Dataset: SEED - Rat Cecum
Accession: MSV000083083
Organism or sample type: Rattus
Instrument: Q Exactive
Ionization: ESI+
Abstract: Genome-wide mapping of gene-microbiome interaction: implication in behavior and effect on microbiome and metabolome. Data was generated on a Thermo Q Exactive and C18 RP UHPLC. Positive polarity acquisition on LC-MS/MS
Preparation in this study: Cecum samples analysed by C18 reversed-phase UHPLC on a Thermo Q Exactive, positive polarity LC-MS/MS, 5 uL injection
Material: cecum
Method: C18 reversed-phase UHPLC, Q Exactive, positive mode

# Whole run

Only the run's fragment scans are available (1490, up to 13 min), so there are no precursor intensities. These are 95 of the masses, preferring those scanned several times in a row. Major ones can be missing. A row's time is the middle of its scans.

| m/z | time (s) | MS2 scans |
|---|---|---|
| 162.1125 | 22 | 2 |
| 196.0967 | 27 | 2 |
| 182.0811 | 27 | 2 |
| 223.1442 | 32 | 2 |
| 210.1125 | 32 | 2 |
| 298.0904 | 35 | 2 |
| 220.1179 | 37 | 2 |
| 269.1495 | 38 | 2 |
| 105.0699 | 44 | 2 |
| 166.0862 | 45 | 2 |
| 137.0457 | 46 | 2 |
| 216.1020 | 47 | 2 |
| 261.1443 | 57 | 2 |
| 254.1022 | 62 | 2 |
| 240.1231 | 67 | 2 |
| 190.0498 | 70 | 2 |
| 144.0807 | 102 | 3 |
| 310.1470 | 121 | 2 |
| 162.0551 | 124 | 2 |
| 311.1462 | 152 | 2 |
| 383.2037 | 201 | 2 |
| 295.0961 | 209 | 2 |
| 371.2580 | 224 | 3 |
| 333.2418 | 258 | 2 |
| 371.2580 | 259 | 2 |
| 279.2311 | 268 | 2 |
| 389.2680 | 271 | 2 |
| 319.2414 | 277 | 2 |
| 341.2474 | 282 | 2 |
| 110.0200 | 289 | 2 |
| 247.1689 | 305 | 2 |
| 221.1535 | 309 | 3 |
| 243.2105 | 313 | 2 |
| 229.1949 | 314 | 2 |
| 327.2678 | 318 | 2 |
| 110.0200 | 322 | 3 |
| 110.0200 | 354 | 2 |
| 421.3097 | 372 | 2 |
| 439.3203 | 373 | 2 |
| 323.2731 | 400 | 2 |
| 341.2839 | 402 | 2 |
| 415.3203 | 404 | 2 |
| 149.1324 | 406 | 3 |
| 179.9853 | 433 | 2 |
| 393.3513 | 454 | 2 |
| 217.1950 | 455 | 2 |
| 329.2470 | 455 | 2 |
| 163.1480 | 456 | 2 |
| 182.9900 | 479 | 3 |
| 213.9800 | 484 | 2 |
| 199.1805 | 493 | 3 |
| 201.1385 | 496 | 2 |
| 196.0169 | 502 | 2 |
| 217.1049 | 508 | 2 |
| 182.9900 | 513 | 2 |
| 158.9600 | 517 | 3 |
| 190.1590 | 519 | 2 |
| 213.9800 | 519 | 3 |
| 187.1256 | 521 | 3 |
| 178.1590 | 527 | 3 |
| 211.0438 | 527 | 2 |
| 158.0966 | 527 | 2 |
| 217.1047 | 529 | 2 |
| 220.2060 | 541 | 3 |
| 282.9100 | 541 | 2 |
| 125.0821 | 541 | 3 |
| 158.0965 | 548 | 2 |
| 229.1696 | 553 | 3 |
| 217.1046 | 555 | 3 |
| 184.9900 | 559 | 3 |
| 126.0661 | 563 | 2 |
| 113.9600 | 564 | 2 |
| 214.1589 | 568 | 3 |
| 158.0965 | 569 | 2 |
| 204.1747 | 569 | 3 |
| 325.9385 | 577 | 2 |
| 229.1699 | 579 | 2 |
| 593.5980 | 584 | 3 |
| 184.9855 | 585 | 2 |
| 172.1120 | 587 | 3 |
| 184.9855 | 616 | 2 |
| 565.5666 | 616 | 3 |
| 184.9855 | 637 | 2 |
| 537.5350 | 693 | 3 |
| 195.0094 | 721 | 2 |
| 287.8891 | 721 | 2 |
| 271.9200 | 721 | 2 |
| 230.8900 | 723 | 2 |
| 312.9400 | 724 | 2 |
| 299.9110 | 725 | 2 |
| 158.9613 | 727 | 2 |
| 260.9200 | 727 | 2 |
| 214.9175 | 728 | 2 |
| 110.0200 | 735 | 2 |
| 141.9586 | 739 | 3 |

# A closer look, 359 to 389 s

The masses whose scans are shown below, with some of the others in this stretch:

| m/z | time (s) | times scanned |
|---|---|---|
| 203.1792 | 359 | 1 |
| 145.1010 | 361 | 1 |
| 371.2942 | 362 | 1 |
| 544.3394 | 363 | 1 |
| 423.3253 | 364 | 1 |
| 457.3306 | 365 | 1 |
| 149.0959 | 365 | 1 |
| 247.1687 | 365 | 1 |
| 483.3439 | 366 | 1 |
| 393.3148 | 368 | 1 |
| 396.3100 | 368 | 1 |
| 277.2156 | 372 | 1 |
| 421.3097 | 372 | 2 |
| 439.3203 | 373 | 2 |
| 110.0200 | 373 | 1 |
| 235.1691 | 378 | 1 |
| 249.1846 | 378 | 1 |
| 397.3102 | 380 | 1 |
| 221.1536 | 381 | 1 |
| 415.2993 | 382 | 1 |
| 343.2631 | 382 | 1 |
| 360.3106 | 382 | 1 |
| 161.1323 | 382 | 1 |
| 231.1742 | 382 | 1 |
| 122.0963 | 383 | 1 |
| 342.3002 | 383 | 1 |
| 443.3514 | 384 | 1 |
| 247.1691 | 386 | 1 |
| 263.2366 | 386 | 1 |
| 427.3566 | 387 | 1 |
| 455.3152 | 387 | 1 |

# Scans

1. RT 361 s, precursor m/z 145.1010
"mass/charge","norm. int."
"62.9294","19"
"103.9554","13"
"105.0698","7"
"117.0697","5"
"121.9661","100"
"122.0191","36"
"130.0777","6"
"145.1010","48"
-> Tentative composition C11H13+. Possibly formed in the source. Much of the strong signal is not assigned to this ion.

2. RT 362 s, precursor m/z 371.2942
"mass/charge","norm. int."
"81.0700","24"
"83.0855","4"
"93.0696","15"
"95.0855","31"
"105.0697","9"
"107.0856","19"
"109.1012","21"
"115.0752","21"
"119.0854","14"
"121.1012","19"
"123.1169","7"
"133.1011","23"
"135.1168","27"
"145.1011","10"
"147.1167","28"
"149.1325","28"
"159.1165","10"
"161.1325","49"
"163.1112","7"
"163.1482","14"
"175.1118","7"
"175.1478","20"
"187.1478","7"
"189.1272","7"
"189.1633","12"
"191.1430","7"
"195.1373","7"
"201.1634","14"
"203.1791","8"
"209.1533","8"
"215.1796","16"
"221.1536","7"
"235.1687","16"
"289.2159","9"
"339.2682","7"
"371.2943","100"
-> Composition C25H39O2+; not identified further. (p = 1.00)

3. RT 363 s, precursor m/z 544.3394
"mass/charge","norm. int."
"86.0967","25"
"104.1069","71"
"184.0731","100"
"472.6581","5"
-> Fragments are those of a lysophosphatidylcholine. Mass fits LPC 20:4, C28H50NO7P, as [M+H]+.

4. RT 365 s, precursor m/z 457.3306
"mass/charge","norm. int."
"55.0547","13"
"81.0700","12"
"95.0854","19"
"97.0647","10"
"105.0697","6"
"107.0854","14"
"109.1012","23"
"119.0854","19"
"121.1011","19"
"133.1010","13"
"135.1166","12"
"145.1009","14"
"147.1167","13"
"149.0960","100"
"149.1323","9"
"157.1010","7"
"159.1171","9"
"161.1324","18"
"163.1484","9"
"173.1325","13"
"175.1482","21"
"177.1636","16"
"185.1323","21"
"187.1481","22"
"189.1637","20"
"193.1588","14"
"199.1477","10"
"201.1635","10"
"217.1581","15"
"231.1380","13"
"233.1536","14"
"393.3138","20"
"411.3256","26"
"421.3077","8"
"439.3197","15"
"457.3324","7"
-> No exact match. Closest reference: Betulonic acid, C=C(C)C1CCC2(C(=O)O)CCC3(C)C(CCC4C5(C)CCC(=O)C(C)(C)C5CCC43C)C12 ([M+H]+ 455.3520), shifted by +1.9793 (+O -CH2). Ion C29H45O4+, neutral C29H44O4. The formula is firmer than the structure.

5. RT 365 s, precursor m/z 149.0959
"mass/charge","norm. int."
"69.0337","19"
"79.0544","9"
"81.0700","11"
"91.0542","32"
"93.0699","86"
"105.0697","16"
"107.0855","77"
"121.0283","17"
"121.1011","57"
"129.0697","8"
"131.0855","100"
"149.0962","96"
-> Fragment formulas: 131.0855 C10H11+, 121.1011 C9H13+, 107.0855 C8H11+, 93.0699 C7H9+. Composition C10H13O+; not identified further. (p = 1.00)

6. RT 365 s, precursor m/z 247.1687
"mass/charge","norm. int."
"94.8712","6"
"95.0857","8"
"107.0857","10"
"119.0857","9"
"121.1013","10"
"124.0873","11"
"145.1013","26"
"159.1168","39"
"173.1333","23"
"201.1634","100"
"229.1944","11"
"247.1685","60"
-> Peaks explained: 201.1634 C15H21+, 173.1333 C13H17+, 159.1168 C12H15+, 145.1013 C11H13+. Composition C16H23O2+; not identified further. (p = 1.00)

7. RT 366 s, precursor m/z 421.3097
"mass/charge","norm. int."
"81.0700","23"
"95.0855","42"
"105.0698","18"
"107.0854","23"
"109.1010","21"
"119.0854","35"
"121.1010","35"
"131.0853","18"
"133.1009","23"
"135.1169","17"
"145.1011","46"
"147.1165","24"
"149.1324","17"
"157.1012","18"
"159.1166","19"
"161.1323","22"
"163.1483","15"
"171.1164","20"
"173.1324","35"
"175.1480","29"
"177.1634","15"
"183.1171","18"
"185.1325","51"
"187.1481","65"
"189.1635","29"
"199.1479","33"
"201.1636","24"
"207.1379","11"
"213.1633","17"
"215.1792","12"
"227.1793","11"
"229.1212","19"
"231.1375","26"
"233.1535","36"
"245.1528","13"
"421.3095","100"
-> Assigned ions: 233.1535 C15H21O2+, 187.1481 C14H19+, 185.1325 C14H17+, 173.1324 C13H17+, 145.1011 C11H13+, 95.0855 C7H11+. Composition C29H41O2+; not identified further. (p = 0.99)

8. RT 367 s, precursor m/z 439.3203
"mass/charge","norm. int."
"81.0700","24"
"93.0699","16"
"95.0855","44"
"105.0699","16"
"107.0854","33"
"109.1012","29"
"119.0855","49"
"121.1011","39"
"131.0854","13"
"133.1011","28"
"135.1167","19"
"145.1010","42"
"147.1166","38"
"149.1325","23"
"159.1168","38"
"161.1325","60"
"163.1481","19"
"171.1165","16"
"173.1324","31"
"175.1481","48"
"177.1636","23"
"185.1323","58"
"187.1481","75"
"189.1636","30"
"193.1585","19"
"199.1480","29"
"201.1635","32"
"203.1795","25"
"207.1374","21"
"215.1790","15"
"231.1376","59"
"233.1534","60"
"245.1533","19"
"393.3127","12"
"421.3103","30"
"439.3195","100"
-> Peaks explained: 231.1376 C15H19O2+, 187.1481 C14H19+, 185.1323 C14H17+, 175.1481 C13H19+, 161.1325 C12H17+, 119.0855 C9H11+. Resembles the [M+H-H2O]+ spectrum of 3-Hydroxy-11-ursen-28,13-olide (CC1CCC23CCC4(C)C5(C)CCC6C(C)(C)C(O)CCC6(C)C5C=CC4(OC2=O)C3C1C, m/z 437.3414); the precursor differs by +O -CH2. Ion formula C29H43O3+. The scaffold is a hypothesis.

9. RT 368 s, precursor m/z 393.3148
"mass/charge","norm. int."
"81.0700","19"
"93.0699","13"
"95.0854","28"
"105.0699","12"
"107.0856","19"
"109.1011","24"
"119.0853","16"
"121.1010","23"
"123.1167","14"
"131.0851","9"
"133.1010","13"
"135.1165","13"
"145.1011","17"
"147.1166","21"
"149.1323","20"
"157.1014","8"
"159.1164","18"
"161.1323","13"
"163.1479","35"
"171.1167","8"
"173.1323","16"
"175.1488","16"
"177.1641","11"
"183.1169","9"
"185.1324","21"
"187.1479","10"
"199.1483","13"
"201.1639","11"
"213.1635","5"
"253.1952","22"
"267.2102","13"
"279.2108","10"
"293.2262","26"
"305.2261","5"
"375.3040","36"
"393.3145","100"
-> Peaks explained: 375.3040 C28H39+, 293.2262 C22H29+, 163.1479 C12H19+, 95.0854 C7H11+. Composition C28H41O+; not identified further. (p = 0.90)

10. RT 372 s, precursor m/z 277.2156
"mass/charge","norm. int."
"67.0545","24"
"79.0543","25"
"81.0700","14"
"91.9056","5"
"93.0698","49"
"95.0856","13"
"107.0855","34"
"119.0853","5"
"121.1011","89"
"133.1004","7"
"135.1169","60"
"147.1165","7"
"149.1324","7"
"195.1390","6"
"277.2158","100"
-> Fragment formulas: 135.1169 C10H15+, 121.1011 C9H13+, 93.0698 C7H9+. Composition C18H29O2+; not identified further. (p = 1.00)

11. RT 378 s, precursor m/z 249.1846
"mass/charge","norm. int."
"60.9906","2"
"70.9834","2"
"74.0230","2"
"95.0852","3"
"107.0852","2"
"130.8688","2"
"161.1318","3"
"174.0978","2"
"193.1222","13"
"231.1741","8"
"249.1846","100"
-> Fragments: 231.1741 C16H23O+, 193.1222 C12H17O2+. Composition C16H25O2+; not identified further. (p = 0.97).
Possible structures for C16H24O2 [M+H]+ (probability): CCC1CCC2=C(CCC3(C)C(=O)CCCC23)O1 22%; CC(C)(C)OC(=O)CC=CC1C2C3CCC(C3)C12 3%; not listed 75%

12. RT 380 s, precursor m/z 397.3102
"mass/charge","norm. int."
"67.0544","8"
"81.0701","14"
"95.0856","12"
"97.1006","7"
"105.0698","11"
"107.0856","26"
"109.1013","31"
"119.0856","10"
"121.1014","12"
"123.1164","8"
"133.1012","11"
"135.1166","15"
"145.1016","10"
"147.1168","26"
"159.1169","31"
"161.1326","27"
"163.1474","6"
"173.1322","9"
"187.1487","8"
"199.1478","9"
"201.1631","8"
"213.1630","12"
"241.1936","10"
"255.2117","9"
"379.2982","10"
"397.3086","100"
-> Composition C27H41O2+; not identified further. (p = 1.00)

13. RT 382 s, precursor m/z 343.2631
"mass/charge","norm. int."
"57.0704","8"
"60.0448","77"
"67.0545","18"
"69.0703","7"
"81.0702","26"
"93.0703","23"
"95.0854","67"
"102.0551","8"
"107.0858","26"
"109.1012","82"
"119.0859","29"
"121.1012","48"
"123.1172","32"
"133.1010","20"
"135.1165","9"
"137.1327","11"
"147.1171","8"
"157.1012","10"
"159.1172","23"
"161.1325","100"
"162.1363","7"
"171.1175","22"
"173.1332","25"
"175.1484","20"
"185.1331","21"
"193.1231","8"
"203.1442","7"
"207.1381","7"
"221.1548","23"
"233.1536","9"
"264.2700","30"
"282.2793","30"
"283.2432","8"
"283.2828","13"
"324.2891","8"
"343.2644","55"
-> Fragments: 161.1325 C12H17+, 123.1172 C9H15+, 121.1012 C9H13+, 119.0859 C9H11+, 109.1012 C8H13+, 95.0854 C7H11+. Composition C23H35O2+; not identified further. (p = 0.98)

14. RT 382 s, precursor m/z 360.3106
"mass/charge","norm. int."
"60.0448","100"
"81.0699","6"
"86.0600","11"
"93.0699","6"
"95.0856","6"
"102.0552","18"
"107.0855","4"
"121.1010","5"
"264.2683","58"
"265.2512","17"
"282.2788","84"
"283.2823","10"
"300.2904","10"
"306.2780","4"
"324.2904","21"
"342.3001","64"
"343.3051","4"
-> Cer 20:0;O3, C20H41NO4, [M+H]+ (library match).

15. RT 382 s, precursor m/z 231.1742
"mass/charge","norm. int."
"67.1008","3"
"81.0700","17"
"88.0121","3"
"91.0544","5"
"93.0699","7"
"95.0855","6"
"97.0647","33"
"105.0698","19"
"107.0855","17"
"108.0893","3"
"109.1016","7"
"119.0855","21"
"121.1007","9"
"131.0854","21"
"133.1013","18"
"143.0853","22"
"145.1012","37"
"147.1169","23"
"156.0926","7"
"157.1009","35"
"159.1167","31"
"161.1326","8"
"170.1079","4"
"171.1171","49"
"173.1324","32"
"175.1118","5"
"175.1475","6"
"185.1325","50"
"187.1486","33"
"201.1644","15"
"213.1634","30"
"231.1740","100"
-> Assigned ions: 185.1325 C14H17+, 171.1171 C13H15+, 157.1009 C12H13+, 145.1012 C11H13+. Composition C16H23O+; not identified further. (p = 1.00)

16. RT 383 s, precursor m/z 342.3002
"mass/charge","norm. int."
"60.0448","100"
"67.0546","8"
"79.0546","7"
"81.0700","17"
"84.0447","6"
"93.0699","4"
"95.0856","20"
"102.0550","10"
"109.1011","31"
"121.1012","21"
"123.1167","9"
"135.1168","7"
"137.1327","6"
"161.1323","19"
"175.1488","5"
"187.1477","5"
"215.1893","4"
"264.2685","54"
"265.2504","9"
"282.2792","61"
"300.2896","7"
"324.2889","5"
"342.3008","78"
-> Appears at about the same time as scan 14, and the two masses fit one molecule, C20H41NO4, as [M+H]+ there and [M+H-H2O]+ here. The ion is then C20H40NO3+.

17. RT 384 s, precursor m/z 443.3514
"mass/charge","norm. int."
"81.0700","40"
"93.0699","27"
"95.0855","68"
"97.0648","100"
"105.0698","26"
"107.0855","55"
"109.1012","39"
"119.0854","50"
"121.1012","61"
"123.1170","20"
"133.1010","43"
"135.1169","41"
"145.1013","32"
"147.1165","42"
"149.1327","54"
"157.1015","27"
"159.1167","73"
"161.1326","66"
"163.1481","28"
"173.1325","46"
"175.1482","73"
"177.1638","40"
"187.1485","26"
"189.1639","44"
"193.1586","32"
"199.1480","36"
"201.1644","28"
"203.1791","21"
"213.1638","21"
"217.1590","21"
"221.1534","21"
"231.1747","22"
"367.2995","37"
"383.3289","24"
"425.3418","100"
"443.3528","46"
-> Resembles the [M+H]+ spectrum of 22-Hydoxy-2-hopen-1-one (CC(C)(O)C1CCC2(C)C1CCC1(C)C2CCC2C3(C)C(=O)C=CC(C)(C)C3CCC21C, m/z 441.3727); the precursor differs by +O -CH2. Formula C29H46O3, [M+H]+. The formula is firmer than the structure.

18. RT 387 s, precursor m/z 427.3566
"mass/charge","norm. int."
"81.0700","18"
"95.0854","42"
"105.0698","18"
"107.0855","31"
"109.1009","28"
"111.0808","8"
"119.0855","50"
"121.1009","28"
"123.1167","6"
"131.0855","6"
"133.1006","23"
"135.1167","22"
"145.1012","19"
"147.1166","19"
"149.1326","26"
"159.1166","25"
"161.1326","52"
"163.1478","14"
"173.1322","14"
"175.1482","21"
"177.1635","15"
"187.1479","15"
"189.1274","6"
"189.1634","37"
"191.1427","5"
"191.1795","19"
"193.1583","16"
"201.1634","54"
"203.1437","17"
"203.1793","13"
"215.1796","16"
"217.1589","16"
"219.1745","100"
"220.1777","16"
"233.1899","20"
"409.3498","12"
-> Composition C29H47O2+; not identified further. (p = 1.00)

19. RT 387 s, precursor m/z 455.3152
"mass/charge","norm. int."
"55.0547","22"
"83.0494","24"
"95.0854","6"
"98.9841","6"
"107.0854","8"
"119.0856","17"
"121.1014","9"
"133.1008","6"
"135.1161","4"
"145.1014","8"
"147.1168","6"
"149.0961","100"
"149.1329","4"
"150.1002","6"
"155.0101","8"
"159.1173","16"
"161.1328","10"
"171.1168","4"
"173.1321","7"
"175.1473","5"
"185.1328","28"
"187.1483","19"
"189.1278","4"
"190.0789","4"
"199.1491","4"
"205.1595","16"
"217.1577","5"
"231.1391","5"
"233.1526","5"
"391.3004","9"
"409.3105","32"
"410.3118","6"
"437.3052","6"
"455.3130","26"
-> Assigned ions: 409.3105 C28H41O2+, 185.1328 C14H17+, 149.0961 C10H13O+, 83.0494 C5H7O+. Composition C29H43O4+; not identified further. (p = 0.97)

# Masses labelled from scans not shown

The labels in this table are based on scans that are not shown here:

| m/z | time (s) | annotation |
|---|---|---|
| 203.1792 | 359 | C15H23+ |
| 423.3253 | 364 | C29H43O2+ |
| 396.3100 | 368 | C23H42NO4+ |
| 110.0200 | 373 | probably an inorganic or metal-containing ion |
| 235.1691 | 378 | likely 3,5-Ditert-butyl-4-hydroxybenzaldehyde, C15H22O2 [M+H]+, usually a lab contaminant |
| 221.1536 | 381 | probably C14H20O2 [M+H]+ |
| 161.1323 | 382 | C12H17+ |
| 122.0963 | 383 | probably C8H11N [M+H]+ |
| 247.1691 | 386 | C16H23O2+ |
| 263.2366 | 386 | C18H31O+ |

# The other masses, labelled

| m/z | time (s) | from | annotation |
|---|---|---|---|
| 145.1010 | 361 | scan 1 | tentatively C11H13+ (the spectrum may be mixed) |
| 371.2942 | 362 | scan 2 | C25H39O2+ |
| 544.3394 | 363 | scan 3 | LPC 20:4, C28H50NO7P [M+H]+ |
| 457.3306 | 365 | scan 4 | probably C29H44O4 [M+H]+ |
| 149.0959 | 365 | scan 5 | C10H13O+ |
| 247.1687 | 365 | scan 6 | C16H23O2+ |
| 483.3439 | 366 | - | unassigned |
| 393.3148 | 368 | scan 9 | C28H41O+ |
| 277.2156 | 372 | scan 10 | C18H29O2+ |
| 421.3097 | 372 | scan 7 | C29H41O2+ |
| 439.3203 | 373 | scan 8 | C29H43O3+ |
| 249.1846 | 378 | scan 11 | C16H25O2+ |
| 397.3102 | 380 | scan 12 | C27H41O2+ |
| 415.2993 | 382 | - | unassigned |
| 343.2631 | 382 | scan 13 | C23H35O2+ |
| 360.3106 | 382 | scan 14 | putatively Cer 20:0;O3, C20H41NO4 [M+H]+ |
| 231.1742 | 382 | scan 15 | C16H23O+ |
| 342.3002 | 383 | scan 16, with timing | probably [M+H-H2O]+ of the molecule that gives 360.3106 (putatively Cer 20:0;O3) |
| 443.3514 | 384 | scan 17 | probably C29H46O3 [M+H]+ |
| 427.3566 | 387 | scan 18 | C29H47O2+ |
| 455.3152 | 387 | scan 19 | C29H43O4+ |

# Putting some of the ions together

- At 382 s, 2 masses probably come from one molecule, putatively Cer 20:0;O3 (C20H41NO4): 360.3106 [M+H]+ and 342.3002 [M+H-H2O]+.